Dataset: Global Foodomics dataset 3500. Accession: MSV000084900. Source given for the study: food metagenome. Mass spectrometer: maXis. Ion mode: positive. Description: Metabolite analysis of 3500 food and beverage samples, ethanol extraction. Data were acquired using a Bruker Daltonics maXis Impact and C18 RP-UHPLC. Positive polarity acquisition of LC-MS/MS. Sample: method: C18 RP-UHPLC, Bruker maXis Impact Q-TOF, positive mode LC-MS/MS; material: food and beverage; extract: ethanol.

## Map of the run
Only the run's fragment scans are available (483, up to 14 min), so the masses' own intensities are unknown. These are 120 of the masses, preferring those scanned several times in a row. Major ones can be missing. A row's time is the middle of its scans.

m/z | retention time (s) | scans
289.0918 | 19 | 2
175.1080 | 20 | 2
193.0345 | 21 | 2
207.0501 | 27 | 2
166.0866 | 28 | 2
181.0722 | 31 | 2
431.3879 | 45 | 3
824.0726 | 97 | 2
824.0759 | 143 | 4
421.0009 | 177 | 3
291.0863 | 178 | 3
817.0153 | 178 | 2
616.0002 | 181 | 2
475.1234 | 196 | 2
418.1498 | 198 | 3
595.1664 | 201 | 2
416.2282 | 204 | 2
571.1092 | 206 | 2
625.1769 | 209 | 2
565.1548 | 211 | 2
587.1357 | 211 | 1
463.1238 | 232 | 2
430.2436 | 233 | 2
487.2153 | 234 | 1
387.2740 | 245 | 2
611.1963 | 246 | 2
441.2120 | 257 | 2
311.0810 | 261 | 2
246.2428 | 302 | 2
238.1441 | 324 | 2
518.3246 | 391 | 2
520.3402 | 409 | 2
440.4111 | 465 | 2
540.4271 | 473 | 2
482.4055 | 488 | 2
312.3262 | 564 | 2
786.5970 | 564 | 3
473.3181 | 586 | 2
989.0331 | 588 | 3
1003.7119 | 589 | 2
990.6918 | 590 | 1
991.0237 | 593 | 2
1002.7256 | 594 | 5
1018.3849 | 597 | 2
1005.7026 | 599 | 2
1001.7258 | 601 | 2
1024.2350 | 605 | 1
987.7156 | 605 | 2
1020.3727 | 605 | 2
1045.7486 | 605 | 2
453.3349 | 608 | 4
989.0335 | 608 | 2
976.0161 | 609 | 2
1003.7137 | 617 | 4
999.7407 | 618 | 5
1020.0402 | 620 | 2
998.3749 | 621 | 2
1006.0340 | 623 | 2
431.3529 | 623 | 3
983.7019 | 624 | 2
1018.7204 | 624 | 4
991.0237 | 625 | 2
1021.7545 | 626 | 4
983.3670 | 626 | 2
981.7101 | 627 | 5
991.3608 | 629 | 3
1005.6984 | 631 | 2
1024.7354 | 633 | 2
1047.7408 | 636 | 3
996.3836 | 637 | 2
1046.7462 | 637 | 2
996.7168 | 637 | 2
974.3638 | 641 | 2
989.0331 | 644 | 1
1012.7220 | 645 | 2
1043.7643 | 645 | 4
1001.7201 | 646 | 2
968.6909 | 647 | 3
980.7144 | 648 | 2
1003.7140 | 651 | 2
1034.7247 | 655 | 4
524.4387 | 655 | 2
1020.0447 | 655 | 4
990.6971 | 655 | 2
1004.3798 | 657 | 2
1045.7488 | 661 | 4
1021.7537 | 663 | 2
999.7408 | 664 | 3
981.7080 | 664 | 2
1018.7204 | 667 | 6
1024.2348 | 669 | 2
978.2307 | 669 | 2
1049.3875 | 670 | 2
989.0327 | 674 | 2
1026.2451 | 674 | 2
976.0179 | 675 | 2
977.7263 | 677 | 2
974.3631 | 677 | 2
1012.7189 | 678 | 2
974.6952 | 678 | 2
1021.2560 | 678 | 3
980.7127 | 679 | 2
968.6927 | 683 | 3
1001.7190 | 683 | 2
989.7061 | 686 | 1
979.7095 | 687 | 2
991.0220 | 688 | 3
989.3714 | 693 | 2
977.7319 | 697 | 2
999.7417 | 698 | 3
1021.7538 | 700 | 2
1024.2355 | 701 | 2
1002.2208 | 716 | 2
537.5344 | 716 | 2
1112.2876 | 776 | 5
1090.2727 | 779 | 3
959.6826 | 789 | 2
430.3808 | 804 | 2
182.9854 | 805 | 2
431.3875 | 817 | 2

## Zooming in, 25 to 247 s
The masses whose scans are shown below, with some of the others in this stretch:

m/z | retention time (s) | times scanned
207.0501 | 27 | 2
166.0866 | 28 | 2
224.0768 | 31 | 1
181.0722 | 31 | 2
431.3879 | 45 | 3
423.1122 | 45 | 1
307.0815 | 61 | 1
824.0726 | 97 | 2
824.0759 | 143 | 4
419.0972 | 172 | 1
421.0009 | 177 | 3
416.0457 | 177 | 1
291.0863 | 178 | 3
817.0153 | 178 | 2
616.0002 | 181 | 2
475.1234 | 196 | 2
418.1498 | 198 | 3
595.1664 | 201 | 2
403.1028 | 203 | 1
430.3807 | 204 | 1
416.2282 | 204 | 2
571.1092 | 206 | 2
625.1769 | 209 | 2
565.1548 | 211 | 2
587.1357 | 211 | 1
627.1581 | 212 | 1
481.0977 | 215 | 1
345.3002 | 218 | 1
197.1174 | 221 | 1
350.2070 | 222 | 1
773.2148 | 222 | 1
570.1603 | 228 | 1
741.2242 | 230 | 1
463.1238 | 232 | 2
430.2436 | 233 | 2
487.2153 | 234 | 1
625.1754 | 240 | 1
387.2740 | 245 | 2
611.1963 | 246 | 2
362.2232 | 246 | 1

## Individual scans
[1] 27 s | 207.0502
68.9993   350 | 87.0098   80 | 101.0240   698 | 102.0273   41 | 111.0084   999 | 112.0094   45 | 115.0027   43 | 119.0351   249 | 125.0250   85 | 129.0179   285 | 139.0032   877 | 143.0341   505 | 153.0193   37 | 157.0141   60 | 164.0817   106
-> Assigned ions: 143.0341 C6H7O4+, 129.0179 C5H5O4+, 111.0084 C5H3O3+, 101.0240 C4H5O3+. C7H11O7+; most likely C7H10O7 as [M+H]+. No structure assigned.
Possible structures for C7H10O7 [M+H]+ (probability):
  2-hydroxy-2-(2-methoxy-2-oxoethyl)butanedioic acid, COC(=O)CC(O)(CC(=O)O)C(=O)O, p=37%
  3-Hydroxy-3-(methoxycarbonyl)pentanedioic acid, COC(=O)C(O)(CC(=O)O)CC(=O)O, p=6%
  other, p=57%

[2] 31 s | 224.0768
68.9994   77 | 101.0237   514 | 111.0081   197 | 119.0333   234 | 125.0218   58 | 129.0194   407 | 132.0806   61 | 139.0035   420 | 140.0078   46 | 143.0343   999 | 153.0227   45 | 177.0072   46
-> Comes out with scan 1, and the two masses fit one molecule, C7H10O7, as [M+H]+ there and [M+NH4]+ here. That would make the ion C7H14NO7+.
Possible structures for C7H10O7 [M+NH4]+ (probability):
  3-Hydroxy-3-(methoxycarbonyl)pentanedioic acid, COC(=O)C(O)(CC(=O)O)CC(=O)O, p=27%
  2-hydroxy-2-(2-methoxy-2-oxoethyl)butanedioic acid, COC(=O)CC(O)(CC(=O)O)C(=O)O, p=7%
  other, p=66%

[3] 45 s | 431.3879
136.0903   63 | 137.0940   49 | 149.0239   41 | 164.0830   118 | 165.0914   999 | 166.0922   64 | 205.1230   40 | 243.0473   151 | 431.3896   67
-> Assigned ions: 205.1230 C13H17O2+, 165.0914 C10H13O2+. [M+H]+ of C29H50O2: alpha-Tocopherol, Cc1c(C)c2c(c(C)c1O)CCC(C)(CCCC(C)CCCC(C)CCCC(C)C)O2, or an isomer much like it.

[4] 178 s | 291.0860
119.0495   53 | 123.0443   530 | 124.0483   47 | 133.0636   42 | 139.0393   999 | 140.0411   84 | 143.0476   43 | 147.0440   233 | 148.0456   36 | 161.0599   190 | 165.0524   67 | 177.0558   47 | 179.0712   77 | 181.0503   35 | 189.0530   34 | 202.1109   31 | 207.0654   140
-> Assigned ions: 207.0654 C11H11O4+, 179.0712 C10H11O3+, 161.0599 C10H9O2+, 147.0440 C9H7O2+, 139.0393 C7H7O3+, 123.0443 C7H7O2+. [M+H]+ of epicatechin (C15H14O6); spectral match. Oc1cc(O)c2c(c1)OC(c1ccc(O)c(O)c1)C(O)C2 Could also be 3`,4,4`,5,7-Pentahydroxyflavan (Oc1cc(O)c2c(c1)OC(c1ccc(O)c(O)c1)CC2O).

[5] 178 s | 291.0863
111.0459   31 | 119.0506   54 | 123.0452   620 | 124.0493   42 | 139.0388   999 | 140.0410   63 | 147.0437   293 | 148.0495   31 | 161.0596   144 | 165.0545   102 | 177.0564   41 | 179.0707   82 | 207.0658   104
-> epicatechin, C15H14O6, [M+H]+, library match (level 2). SMILES Oc1cc(O)c2c(c1)OC(c1ccc(O)c(O)c1)C(O)C2 The isomer 3`,4,4`,5,7-Pentahydroxyflavan (Oc1cc(O)c2c(c1)OC(c1ccc(O)c(O)c1)CC2O) fits about as well.

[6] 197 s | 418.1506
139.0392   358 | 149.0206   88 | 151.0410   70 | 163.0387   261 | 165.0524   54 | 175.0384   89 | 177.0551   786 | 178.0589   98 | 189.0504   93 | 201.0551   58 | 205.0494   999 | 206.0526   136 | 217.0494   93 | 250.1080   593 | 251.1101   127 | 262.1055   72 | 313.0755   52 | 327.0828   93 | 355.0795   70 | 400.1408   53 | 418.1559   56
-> [M+H]+, C21H23NO8, O=C1CCC(c2c(O)cc(O)c3c2OC(c2cc(O)c(O)c(O)c2)C(O)C3)N1CC, N-ethyl-2-pyrrolidinone substituted flavan-3-ols (three hydroxy groups on B-ring) [level 2]

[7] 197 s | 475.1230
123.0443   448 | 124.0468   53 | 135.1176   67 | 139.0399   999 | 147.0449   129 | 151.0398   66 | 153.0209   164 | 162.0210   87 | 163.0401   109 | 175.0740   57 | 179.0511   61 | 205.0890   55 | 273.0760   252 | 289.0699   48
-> Assigned product ions: 273.0760 C15H13O5+, 139.0399 C7H7O3+, 123.0443 C7H7O2+. The ion is C23H23O11+.

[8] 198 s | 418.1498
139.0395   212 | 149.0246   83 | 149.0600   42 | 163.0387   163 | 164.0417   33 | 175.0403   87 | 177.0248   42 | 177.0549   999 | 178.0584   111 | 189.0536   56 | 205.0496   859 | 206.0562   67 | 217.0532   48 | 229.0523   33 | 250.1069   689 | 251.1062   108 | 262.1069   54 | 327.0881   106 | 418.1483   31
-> Assigned ions: 205.0496 C11H9O4+, 177.0549 C10H9O3+, 139.0395 C7H7O3+. Level 2: N-ethyl-2-pyrrolidinone substituted flavan-3-ols (three hydroxy groups on B-ring) | C21H23NO8 | [M+H]+ | CCN1C(=O)CCC1c1c(O)cc(O)c2c1OC(c1cc(O)c(O)c(O)c1)C(O)C2

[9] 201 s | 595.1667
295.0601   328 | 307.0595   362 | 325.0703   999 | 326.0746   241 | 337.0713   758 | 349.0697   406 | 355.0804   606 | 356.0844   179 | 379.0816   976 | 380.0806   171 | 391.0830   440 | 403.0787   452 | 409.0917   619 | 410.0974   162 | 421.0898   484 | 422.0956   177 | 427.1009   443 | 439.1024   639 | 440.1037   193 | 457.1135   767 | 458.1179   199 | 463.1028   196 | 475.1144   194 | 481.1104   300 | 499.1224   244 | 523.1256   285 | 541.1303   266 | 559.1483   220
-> Vicenin 2, C27H30O15, [M+H]+, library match (level 2). SMILES C1(c2c(O)c(C3OC(CO)C(O)C(O)C3O)c3oc(-c4ccc(O)cc4)cc(=O)c3c2O)OC(CO)C(O)C(O)C1O Alternative with the same formula: 5,7-dihydroxy-3-(4-hydroxyphenyl)-6,8-bis[3,4,5-trihydroxy-6-(hydroxymethyl)oxan-2-yl]chromen-4-one (O=c1c(-c2ccc(O)cc2)coc2c(C3OC(CO)C(O)C(O)C3O)c(O)c(C3OC(CO)C(O)C(O)C3O)c(O)c12).

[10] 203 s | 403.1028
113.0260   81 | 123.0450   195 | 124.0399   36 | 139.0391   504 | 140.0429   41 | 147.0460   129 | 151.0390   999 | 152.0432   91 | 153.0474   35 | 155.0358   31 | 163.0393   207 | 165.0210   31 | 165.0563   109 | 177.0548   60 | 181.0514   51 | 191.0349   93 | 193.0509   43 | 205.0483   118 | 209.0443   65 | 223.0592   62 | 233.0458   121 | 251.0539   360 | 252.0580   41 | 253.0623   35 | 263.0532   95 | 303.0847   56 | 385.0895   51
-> Fragments: 151.0390 C8H7O3+, 139.0391 C7H7O3+. C20H19O9+; most likely C20H18O9 as [M+H]+. No structure assigned.
Possible structures for C20H18O9 [M+H]+ (probability):
  O=C1COC(Cc2c(O)cc(O)c3c2OC(c2ccc(O)c(O)c2)C(O)C3)=C1O, p=15%
  O=C1COC(Cc2c(O)cc3c(c2O)CC(O)C(c2ccc(O)c(O)c2)O3)=C1O, p=10%
  other, p=75%

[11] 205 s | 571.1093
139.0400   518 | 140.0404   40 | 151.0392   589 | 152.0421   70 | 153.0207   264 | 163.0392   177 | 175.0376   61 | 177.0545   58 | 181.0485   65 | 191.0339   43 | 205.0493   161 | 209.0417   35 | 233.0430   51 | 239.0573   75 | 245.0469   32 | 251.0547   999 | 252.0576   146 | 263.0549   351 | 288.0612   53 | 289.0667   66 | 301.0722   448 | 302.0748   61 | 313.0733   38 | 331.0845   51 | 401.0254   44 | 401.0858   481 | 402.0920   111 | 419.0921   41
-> C27H23O14+; most likely C27H22O14 as [M+H]+. No structure assigned.

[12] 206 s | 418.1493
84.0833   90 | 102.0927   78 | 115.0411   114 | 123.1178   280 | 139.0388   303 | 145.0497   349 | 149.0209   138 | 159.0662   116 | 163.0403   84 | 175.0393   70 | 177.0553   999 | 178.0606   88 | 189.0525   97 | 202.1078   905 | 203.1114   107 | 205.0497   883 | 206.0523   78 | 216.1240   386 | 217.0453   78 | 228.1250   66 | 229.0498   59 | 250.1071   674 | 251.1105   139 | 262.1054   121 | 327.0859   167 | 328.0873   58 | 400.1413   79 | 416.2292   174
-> Mass differences fit C3H9NO2 to 327.0859. Likely CCN1C(=O)CCC1c1c(O)cc(O)c2c1OC(c1cc(O)c(O)c(O)c1)C(O)C2 or a close isomer (C21H23NO8, [M+H]+). Likely class: Flavonoids.
Possible structures for C21H23NO8 [M+H]+ (probability):
  CCN1C(=O)CCC1c1c(O)cc(O)c2c1OC(c1cc(O)c(O)c(O)c1)C(O)C2, p=30%
  other, p=70%

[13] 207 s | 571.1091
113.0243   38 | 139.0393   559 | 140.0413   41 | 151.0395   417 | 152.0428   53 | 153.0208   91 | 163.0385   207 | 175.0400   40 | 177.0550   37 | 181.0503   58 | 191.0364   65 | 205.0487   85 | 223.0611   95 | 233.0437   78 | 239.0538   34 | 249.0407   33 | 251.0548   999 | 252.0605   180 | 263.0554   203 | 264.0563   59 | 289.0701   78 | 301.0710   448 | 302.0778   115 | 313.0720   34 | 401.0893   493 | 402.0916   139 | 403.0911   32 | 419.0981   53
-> C27H23O14+; most likely C27H22O14 as [M+H]+. No structure assigned.

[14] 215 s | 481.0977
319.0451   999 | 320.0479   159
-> Mass differences fit C6H10O5 to 319.0451. Tentatively myricetin 4'-O-glucopyranoside, O=c1c(O)c(-c2cc(O)c(OC3OC(CO)C(O)C(O)C3O)c(O)c2)oc2cc(O)cc(O)c12 or a related isomer (C21H20O13, [M+H]+).

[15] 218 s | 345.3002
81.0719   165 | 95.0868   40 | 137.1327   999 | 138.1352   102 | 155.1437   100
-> The ion is C20H41O4+.
Possible structures for C10H20O2 [2M+H]+ (probability):
  Terpin, CC1(O)CCC(C(C)(C)O)CC1, p=26%
  P-Menthane-3,8-diol, CC1CCC(C(C)(C)O)C(O)C1, p=20%
  1-hydroxymenthol, CC(C)C1CCC(C)(O)CC1O, p=6%
  5-(2-hydroxypropan-2-yl)-2-methylcyclohexan-1-ol, CC1CCC(C(C)(C)O)CC1O, p=6%
  hydroxymenthol, CC(C)C1CC(O)C(C)CC1O, p=6%
  other, p=36%

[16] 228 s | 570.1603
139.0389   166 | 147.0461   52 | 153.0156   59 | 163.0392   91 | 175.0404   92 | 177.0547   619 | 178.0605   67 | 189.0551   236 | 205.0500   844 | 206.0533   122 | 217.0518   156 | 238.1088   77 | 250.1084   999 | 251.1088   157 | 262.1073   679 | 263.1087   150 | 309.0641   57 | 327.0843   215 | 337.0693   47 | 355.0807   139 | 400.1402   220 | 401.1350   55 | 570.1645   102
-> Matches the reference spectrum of Purines V-VIII gallate. Formula C28H27NO12, ion [M+H]+, structure CCN1C(=O)CCC1c1c(O)cc(O)c2c1OC(c1cc(O)c(O)c(O)c1)C(OC(=O)c1cc(O)c(O)c(O)c1)C2.

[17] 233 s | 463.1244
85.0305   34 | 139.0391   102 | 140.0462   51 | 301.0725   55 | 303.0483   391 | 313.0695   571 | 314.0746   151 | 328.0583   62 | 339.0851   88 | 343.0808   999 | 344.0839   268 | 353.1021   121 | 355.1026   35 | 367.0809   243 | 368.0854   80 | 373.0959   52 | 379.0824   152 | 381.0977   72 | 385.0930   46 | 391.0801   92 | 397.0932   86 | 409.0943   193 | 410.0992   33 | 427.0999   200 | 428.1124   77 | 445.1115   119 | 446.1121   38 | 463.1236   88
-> The ion is C22H23O11+.

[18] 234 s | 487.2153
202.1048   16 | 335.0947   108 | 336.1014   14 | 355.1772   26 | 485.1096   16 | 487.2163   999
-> Assigned ions: 355.1772 C18H27O7+, 335.0947 C11H20NaO10+. C21H36NaO11+; most likely C21H36O11 as [M+Na]+. No structure assigned.

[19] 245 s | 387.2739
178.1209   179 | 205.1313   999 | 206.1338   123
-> The ion is C20H36N4NaO2+.

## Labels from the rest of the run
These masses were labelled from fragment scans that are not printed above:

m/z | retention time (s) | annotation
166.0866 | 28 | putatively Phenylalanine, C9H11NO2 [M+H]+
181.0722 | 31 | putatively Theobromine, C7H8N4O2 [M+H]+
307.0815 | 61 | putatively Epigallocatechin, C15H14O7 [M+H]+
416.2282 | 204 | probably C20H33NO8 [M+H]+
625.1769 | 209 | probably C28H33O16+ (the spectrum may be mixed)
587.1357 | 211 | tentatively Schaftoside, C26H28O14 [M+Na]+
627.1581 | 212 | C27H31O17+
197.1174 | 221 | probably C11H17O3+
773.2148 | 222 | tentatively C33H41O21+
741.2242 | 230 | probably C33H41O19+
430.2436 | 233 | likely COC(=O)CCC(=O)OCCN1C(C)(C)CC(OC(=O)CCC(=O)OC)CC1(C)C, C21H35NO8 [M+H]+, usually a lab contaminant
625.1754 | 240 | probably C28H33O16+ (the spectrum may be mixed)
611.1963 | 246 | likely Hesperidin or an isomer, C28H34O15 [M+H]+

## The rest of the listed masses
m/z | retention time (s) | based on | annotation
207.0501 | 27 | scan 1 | probably C7H10O7 [M+H]+
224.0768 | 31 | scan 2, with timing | probably [M+NH4]+ of the molecule that gives 207.0501 (C7H10O7)
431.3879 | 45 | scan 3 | alpha-Tocopherol or an isomer, C29H50O2 [M+H]+
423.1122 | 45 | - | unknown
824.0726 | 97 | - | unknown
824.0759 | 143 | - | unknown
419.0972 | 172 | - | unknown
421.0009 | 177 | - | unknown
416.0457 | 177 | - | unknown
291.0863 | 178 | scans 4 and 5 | putatively epicatechin or an isomer, C15H14O6 [M+H]+
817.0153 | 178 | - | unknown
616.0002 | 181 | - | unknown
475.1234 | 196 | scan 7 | C23H23O11+
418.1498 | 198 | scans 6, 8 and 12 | putatively N-ethyl-2-pyrrolidinone substituted flavan-3-ols (three hydroxy groups on B-ring), C21H23NO8 [M+H]+
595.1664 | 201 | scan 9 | putatively Vicenin 2 or an isomer, C27H30O15 [M+H]+
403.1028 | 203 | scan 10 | probably C20H18O9 [M+H]+
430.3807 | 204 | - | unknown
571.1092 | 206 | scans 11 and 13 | probably C27H22O14 [M+H]+
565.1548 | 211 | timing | probably [M+H]+ of the molecule that gives 587.1357 (tentatively Schaftoside)
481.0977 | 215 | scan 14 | tentatively myricetin 4'-O-glucopyranoside or an isomer, C21H20O13 [M+H]+
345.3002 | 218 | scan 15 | C20H41O4+
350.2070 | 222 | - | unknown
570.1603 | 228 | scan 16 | putatively Purines V-VIII gallate, C28H27NO12 [M+H]+
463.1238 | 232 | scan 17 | C22H23O11+
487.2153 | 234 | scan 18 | probably C21H36O11 [M+Na]+
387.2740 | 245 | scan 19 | C20H36N4NaO2+
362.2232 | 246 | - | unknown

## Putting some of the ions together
- At 27 s, 2 masses probably come from one molecule, C7H10O7: 207.0501 [M+H]+ and 224.0768 [M+NH4]+.
- At 211 s, 2 masses probably come from one molecule, tentatively Schaftoside (C26H28O14): 587.1357 [M+Na]+ and 565.1548 [M+H]+.